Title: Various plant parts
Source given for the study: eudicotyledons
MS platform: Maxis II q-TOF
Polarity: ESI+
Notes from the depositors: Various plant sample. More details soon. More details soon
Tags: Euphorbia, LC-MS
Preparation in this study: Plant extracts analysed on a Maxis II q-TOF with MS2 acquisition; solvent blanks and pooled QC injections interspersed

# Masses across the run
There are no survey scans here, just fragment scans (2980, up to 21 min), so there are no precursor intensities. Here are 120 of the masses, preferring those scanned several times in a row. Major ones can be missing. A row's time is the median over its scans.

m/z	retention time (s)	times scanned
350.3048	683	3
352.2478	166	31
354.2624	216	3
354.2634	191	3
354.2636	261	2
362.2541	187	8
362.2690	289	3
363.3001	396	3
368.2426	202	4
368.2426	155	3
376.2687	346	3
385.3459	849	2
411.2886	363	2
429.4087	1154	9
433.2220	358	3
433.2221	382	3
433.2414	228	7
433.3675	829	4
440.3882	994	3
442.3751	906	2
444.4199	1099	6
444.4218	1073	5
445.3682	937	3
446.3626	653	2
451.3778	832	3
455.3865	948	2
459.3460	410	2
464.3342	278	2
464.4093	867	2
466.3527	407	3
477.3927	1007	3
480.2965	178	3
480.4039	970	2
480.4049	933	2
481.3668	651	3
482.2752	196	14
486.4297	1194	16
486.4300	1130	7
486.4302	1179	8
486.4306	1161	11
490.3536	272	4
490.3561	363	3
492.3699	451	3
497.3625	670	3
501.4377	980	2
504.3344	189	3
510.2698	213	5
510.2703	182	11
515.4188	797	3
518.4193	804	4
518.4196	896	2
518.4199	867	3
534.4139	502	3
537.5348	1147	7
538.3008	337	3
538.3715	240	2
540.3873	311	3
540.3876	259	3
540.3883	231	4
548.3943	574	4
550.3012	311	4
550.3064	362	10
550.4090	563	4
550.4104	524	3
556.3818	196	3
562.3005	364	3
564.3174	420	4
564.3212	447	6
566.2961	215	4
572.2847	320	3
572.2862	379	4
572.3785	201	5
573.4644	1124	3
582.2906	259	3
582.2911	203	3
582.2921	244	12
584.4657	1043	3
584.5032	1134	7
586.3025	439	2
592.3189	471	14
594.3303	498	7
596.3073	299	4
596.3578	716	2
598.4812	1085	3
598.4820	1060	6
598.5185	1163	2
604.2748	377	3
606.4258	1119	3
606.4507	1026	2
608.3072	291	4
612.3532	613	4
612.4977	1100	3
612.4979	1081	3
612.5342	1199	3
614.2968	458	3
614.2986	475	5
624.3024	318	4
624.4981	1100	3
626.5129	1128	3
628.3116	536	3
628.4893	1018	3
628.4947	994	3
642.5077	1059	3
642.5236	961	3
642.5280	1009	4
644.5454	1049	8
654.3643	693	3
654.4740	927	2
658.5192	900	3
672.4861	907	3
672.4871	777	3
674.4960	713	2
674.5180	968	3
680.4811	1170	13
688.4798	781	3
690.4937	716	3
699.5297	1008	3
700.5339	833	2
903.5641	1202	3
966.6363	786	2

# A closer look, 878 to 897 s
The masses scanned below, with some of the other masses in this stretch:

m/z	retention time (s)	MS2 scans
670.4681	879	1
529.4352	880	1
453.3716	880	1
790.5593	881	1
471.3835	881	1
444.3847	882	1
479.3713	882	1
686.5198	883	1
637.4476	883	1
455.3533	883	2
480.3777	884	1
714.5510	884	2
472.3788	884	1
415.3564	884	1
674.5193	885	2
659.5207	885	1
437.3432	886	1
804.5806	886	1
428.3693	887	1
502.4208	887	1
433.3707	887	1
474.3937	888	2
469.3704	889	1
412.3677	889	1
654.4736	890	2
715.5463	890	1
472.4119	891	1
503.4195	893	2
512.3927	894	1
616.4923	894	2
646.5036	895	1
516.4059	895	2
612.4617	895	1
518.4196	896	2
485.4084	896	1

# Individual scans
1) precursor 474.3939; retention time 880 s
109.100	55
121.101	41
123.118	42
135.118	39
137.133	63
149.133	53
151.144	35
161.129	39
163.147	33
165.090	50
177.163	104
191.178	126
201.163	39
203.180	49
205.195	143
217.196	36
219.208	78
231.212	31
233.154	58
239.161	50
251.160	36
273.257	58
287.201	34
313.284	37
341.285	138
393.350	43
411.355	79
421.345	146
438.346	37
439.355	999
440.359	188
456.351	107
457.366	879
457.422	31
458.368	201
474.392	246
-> Likely formula C30H48O3 ([M+NH4]+, ion C30H52NO3+).
Peaks:
  474.392: precursor
  457.366: C30H49O3+
  439.355: C30H47O2+
  421.345: C30H45O+
  393.350: C29H45+
  341.285: C24H37O+
  273.257: C20H33+
  233.154: C15H21O2+
  219.208: C16H27+
  205.195: C15H25+
  177.163: C13H21+
  165.090: C10H13O2+
  137.133: C10H17+
  109.100: C8H13+

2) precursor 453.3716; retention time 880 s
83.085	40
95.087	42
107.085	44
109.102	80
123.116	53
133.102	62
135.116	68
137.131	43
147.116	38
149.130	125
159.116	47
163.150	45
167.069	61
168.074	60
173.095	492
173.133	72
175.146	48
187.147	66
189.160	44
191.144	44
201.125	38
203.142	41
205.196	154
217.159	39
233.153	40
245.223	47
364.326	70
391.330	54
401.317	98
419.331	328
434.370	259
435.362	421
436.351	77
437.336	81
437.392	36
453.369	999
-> Ion formula probably C31H49O2+.
Peaks:
  453.369: precursor
  437.336: C30H45O2+
  435.362: C31H47O+
  419.331: C30H43O+
  401.317: C30H41+
  233.153: C15H21O2+
  217.159: C15H21O+
  205.196: C15H25+
  203.142: C14H19O+
  201.125: C14H17O+
  191.144: C13H19O+
  187.147: C14H19+
  175.146: C13H19+
  173.133: C13H17+
  173.095: C12H13O+
  159.116: C12H15+
  147.116: C11H15+
  137.131: C10H17+
  133.102: C10H13+
  109.102: C8H13+
  107.085: C8H11+
  95.087: C7H11+
  83.085: C6H11+

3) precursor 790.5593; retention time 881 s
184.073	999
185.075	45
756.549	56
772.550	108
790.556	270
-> Likely formula C42H80NO10P ([M+H]+, ion C42H81NO10P+). Class: Glycerophospholipids.
Peaks:
  790.556: precursor
  772.550: C42H79NO9P+
  184.073: C5H15NO4P+

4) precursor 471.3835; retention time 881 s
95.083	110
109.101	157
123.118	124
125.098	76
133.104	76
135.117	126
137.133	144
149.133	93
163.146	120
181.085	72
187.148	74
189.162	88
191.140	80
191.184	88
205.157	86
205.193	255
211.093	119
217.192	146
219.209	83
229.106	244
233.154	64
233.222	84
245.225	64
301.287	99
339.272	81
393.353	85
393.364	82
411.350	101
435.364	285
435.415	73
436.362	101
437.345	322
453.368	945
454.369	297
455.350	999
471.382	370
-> Likely formula C31H50O3 ([M+H]+, ion C31H51O3+).
Peaks:
  471.382: precursor
  455.350: C30H47O3+
  453.368: C31H49O2+
  437.345: C30H45O2+
  435.364: C31H47O+
  393.353: C29H45+
  301.287: C22H37+
  245.225: C18H29+
  233.154: C15H21O2+
  219.209: C16H27+
  205.193: C15H25+
  205.157: C14H21O+
  191.140: C13H19O+
  187.148: C14H19+
  181.085: C10H13O3+
  137.133: C10H17+
  125.098: C8H13O+
  109.101: C8H13+

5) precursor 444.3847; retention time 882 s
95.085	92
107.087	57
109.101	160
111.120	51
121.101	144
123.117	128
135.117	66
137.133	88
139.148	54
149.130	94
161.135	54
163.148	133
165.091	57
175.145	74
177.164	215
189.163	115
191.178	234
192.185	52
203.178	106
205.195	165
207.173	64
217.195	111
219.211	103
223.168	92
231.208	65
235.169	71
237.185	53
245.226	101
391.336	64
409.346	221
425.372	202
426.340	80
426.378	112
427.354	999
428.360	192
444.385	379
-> Composition C29H50NO2+; not identified further.
Peaks:
  444.385: precursor
  427.354: C29H47O2+
  409.346: C29H45O+
  391.336: C29H43+
  245.226: C18H29+
  237.185: C15H25O2+
  235.169: C15H23O2+
  231.208: C17H27+
  223.168: C14H23O2+
  219.211: C16H27+
  217.195: C16H25+
  207.173: C14H23O+
  205.195: C15H25+
  177.164: C13H21+
  165.091: C10H13O2+
  139.148: C10H19+
  137.133: C10H17+
  109.101: C8H13+
  107.087: C8H11+
  95.085: C7H11+

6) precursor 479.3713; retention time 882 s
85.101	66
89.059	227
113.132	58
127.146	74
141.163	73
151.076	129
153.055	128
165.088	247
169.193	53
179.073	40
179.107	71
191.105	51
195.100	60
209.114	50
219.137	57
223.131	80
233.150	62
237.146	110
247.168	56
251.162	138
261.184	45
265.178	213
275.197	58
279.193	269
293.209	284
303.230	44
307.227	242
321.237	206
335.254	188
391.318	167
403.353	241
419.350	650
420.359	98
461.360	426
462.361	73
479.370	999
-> Likely formula C29H50O5 ([M+H]+, ion C29H51O5+).
Peaks:
  479.370: precursor
  461.360: C29H49O4+
  419.350: C27H47O3+
  403.353: C27H47O2+
  391.318: C25H43O3+
  335.254: C21H35O3+
  307.227: C19H31O3+
  303.230: C20H31O2+
  293.209: C18H29O3+
  279.193: C17H27O3+
  275.197: C18H27O2+
  265.178: C16H25O3+
  261.184: C17H25O2+
  251.162: C15H23O3+
  247.168: C16H23O2+
  237.146: C14H21O3+
  223.131: C13H19O3+
  219.137: C14H19O2+
  195.100: C11H15O3+
  191.105: C12H15O2+
  179.107: C11H15O2+
  169.193: C12H25+
  153.055: C8H9O3+
  151.076: C9H11O2+
  141.163: C10H21+
  127.146: C9H19+
  113.132: C8H17+
  85.101: C6H13+

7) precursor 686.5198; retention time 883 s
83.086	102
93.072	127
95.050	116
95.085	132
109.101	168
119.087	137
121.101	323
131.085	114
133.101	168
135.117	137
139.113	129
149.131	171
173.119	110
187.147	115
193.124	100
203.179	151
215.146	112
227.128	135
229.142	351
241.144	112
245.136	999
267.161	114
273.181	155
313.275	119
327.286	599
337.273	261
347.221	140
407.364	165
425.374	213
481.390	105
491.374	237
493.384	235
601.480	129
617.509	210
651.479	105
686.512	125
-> Losses from the precursor: H2O + NH3 to 651.479. By mass alone: 83.086 C6H11+.

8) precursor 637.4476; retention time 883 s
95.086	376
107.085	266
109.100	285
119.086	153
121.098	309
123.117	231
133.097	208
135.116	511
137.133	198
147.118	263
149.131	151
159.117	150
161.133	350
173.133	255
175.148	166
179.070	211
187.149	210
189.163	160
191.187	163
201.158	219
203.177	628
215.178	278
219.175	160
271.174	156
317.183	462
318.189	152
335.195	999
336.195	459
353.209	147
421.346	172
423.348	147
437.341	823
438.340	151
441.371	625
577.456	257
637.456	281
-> Composition C40H61O6+; not identified further. Another ion of the same compound would help confirm this.
Peaks:
  441.371: C30H49O2+
  437.341: C30H45O2+
  423.348: C26H47O4+
  421.346: C30H45O+
  353.209: C23H29O3+
  219.175: C15H23O+
  215.178: C16H23+
  187.149: C14H19+
  179.070: C10H11O3+
  175.148: C13H19+
  173.133: C13H17+
  159.117: C12H15+
  147.118: C11H15+
  137.133: C10H17+
  119.086: C9H11+
  109.100: C8H13+
  107.085: C8H11+
  95.086: C7H11+

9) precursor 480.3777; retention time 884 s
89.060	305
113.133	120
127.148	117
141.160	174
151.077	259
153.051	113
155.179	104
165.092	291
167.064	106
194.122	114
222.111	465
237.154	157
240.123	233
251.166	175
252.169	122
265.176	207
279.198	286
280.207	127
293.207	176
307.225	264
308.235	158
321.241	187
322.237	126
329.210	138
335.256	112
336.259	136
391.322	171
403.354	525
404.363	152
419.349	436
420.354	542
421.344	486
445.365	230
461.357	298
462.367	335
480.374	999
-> Losses from the precursor: H2O to 462.367, C2H4O2 to 420.354. By mass alone: 155.179 C11H23+, 127.148 C9H19+, 113.133 C8H17+, 89.060 C4H9O2+. Possible markers: 89.060 (polyethylene glycol unit). Ranked ion formulas (unconfirmed): C27H50N3O4+, score 0.39.

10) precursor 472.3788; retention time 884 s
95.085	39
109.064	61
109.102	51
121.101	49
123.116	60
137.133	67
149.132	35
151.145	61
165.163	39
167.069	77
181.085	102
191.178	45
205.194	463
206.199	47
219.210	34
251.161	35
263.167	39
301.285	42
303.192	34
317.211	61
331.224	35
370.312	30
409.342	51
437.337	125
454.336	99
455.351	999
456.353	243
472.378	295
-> Likely formula C30H46O3 ([M+NH4]+, ion C30H50NO3+).
Peaks:
  472.378: precursor
  455.351: C30H47O3+
  437.337: C30H45O2+
  409.342: C29H45O+
  317.211: C20H29O3+
  301.285: C22H37+
  205.194: C15H25+
  181.085: C10H13O3+
  167.069: C9H11O3+
  137.133: C10H17+
  109.102: C8H13+
  109.064: C7H9O+

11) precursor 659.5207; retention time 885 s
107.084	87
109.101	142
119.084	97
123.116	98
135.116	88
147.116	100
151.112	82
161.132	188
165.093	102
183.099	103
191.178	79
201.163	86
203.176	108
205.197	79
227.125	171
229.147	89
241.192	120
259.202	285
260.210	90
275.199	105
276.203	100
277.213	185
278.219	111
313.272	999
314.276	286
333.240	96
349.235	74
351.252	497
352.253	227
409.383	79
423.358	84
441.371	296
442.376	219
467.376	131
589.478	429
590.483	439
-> Ion formula probably C36H71N2O8+. Another ion of the same compound would help confirm this.
Peaks:
  589.478: C32H65N2O7+
  467.376: C28H51O5+
  441.371: C25H49N2O4+
  423.358: C25H47N2O3+
  409.383: C25H49N2O2+
  313.272: C19H37O3+
  205.197: C15H25+
  201.163: C15H21+
  151.112: C10H15O+
  147.116: C11H15+
  119.084: C9H11+
  109.101: C8H13+
  107.084: C8H11+

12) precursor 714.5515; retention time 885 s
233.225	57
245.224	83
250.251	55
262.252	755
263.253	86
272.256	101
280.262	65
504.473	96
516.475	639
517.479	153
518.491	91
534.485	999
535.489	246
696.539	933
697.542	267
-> Likely formula C40H75NO9 ([M+H]+, ion C40H76NO9+). Class: Sphingolipids.
Peaks:
  696.539: C40H74NO8+
  534.485: C34H64NO3+
  518.491: C34H64NO2+
  516.475: C34H62NO2+
  504.473: C33H62NO2+
  280.262: C18H34NO+
  272.256: C16H34NO2+
  262.252: C18H32N+
  250.251: C17H32N+
  245.224: C18H29+
  233.225: C17H29+

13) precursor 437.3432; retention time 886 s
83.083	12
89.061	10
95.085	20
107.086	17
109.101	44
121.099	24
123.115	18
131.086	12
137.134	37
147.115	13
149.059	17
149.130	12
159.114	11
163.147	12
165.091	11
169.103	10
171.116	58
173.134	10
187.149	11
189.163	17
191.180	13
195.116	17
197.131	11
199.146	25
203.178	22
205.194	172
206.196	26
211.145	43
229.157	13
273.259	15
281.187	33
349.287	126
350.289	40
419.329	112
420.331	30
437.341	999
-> Ion formula probably C28H46NaO2+. Another ion of the same compound would help confirm this.
Peaks:
  437.341: precursor
  419.329: C28H44NaO+
  281.187: C18H26NaO+
  273.259: C20H33+
  187.149: C14H19+
  173.134: C13H17+
  169.103: C13H13+
  165.091: C10H13O2+
  149.059: C9H9O2+
  131.086: C10H11+
  109.101: C8H13+
  107.086: C8H11+

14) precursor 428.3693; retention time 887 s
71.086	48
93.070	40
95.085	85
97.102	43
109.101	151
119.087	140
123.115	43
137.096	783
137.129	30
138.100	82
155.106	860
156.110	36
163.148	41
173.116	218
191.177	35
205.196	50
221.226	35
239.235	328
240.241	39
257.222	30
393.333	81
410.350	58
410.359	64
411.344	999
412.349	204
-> Ion formula probably C25H50NO4+.
Peaks:
  411.344: C25H47O4+
  410.359: C25H48NO3+
  393.333: C25H45O3+
  239.235: C16H31O+
  205.196: C15H25+
  173.116: C9H17O3+
  155.106: C9H15O2+
  137.096: C9H13O+
  119.087: C9H11+
  109.101: C8H13+
  97.102: C7H13+
  95.085: C7H11+
  93.070: C7H9+
  71.086: C5H11+

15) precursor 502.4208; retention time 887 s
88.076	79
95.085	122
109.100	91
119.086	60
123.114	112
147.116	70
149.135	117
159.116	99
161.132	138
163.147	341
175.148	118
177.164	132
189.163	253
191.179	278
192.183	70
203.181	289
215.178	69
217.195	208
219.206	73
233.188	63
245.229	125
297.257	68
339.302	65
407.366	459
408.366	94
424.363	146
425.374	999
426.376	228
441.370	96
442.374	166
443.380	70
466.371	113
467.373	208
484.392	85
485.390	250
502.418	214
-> Ion formula probably C32H56NO3+.
Peaks:
  441.370: C30H49O2+
  425.374: C30H49O+
  408.366: C29H46N+
  407.366: C30H47+
  339.302: C25H39+
  297.257: C22H33+
  233.188: C16H25O+
  217.195: C16H25+
  215.178: C16H23+
  177.164: C13H21+
  175.148: C13H19+
  159.116: C12H15+
  147.116: C11H15+
  119.086: C9H11+
  109.100: C8H13+
  95.085: C7H11+
  88.076: C4H10NO+

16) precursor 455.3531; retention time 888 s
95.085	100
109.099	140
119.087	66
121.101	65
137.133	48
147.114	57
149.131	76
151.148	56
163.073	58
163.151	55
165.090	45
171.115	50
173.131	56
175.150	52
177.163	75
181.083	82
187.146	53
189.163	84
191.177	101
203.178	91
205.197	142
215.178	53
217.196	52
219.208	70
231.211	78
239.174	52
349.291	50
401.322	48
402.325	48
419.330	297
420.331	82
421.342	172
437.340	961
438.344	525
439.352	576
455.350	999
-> Likely formula C30H46O3 ([M+H]+, ion C30H47O3+).
Peaks:
  455.350: precursor
  437.340: C30H45O2+
  419.330: C30H43O+
  401.322: C30H41+
  349.291: C26H37+
  231.211: C17H27+
  219.208: C16H27+
  217.196: C16H25+
  215.178: C16H23+
  205.197: C15H25+
  187.146: C14H19+
  177.163: C13H21+
  175.150: C13H19+
  173.131: C13H17+
  171.115: C13H15+
  165.090: C10H13O2+
  151.148: C11H19+
  137.133: C10H17+
  119.087: C9H11+
  109.099: C8H13+
  95.085: C7H11+

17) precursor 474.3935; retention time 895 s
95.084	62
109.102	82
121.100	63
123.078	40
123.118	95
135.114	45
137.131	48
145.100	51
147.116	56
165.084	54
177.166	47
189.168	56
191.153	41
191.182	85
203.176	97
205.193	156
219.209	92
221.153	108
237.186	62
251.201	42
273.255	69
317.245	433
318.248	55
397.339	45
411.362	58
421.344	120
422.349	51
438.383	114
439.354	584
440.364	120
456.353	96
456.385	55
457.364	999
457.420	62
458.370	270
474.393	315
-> Likely formula C30H48O3 ([M+NH4]+, ion C30H52NO3+).
Peaks:
  474.393: precursor
  457.364: C30H49O3+
  456.385: C30H50NO2+
  439.354: C30H47O2+
  421.344: C30H45O+
  411.362: C29H47O+
  317.245: C21H33O2+
  273.255: C20H33+
  251.201: C16H27O2+
  237.186: C15H25O2+
  221.153: C14H21O2+
  219.209: C16H27+
  205.193: C15H25+
  147.116: C11H15+
  145.100: C11H13+
  137.131: C10H17+
  109.102: C8H13+
  95.084: C7H11+

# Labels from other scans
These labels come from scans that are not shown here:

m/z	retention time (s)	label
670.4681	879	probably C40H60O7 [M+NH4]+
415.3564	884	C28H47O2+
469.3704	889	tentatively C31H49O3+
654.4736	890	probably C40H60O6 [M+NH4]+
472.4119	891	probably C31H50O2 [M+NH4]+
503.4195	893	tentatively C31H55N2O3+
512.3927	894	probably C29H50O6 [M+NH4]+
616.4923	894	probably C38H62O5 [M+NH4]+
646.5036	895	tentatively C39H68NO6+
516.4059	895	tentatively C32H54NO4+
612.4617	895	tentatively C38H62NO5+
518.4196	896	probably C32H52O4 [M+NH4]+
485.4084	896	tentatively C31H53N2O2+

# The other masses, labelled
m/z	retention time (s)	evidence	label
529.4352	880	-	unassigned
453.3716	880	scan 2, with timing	probably [M+H-H2O]+ of the molecule that gives 471.3835 (C31H50O3)
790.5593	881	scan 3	probably C42H80NO10P [M+H]+
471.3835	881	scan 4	probably C31H50O3 [M+H]+
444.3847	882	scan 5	C29H50NO2+
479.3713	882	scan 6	probably C29H50O5 [M+H]+
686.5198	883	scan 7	unassigned
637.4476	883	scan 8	probably C40H61O6+
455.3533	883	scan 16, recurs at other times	probably C30H46O3 [M+H]+ (perhaps background, or a peak's tail)
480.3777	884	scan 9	unassigned
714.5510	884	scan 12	probably C40H75NO9 [M+H]+
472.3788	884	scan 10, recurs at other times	probably C30H46O3 [M+NH4]+ (perhaps background, or a peak's tail)
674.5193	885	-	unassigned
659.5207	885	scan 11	tentatively C36H71N2O8+
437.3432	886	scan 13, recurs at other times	tentatively C28H46NaO2+ (perhaps background, or a peak's tail)
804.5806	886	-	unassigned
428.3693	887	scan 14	tentatively C25H50NO4+
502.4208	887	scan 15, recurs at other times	tentatively C32H56NO3+ (perhaps background, or a peak's tail)
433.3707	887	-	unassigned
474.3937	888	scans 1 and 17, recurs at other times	probably C30H48O3 [M+NH4]+ (perhaps background, or a peak's tail)
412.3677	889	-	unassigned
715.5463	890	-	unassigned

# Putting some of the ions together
- At 881 s, 2 masses probably come from one molecule, C31H50O3: 471.3835 [M+H]+ and 453.3716 [M+H-H2O]+.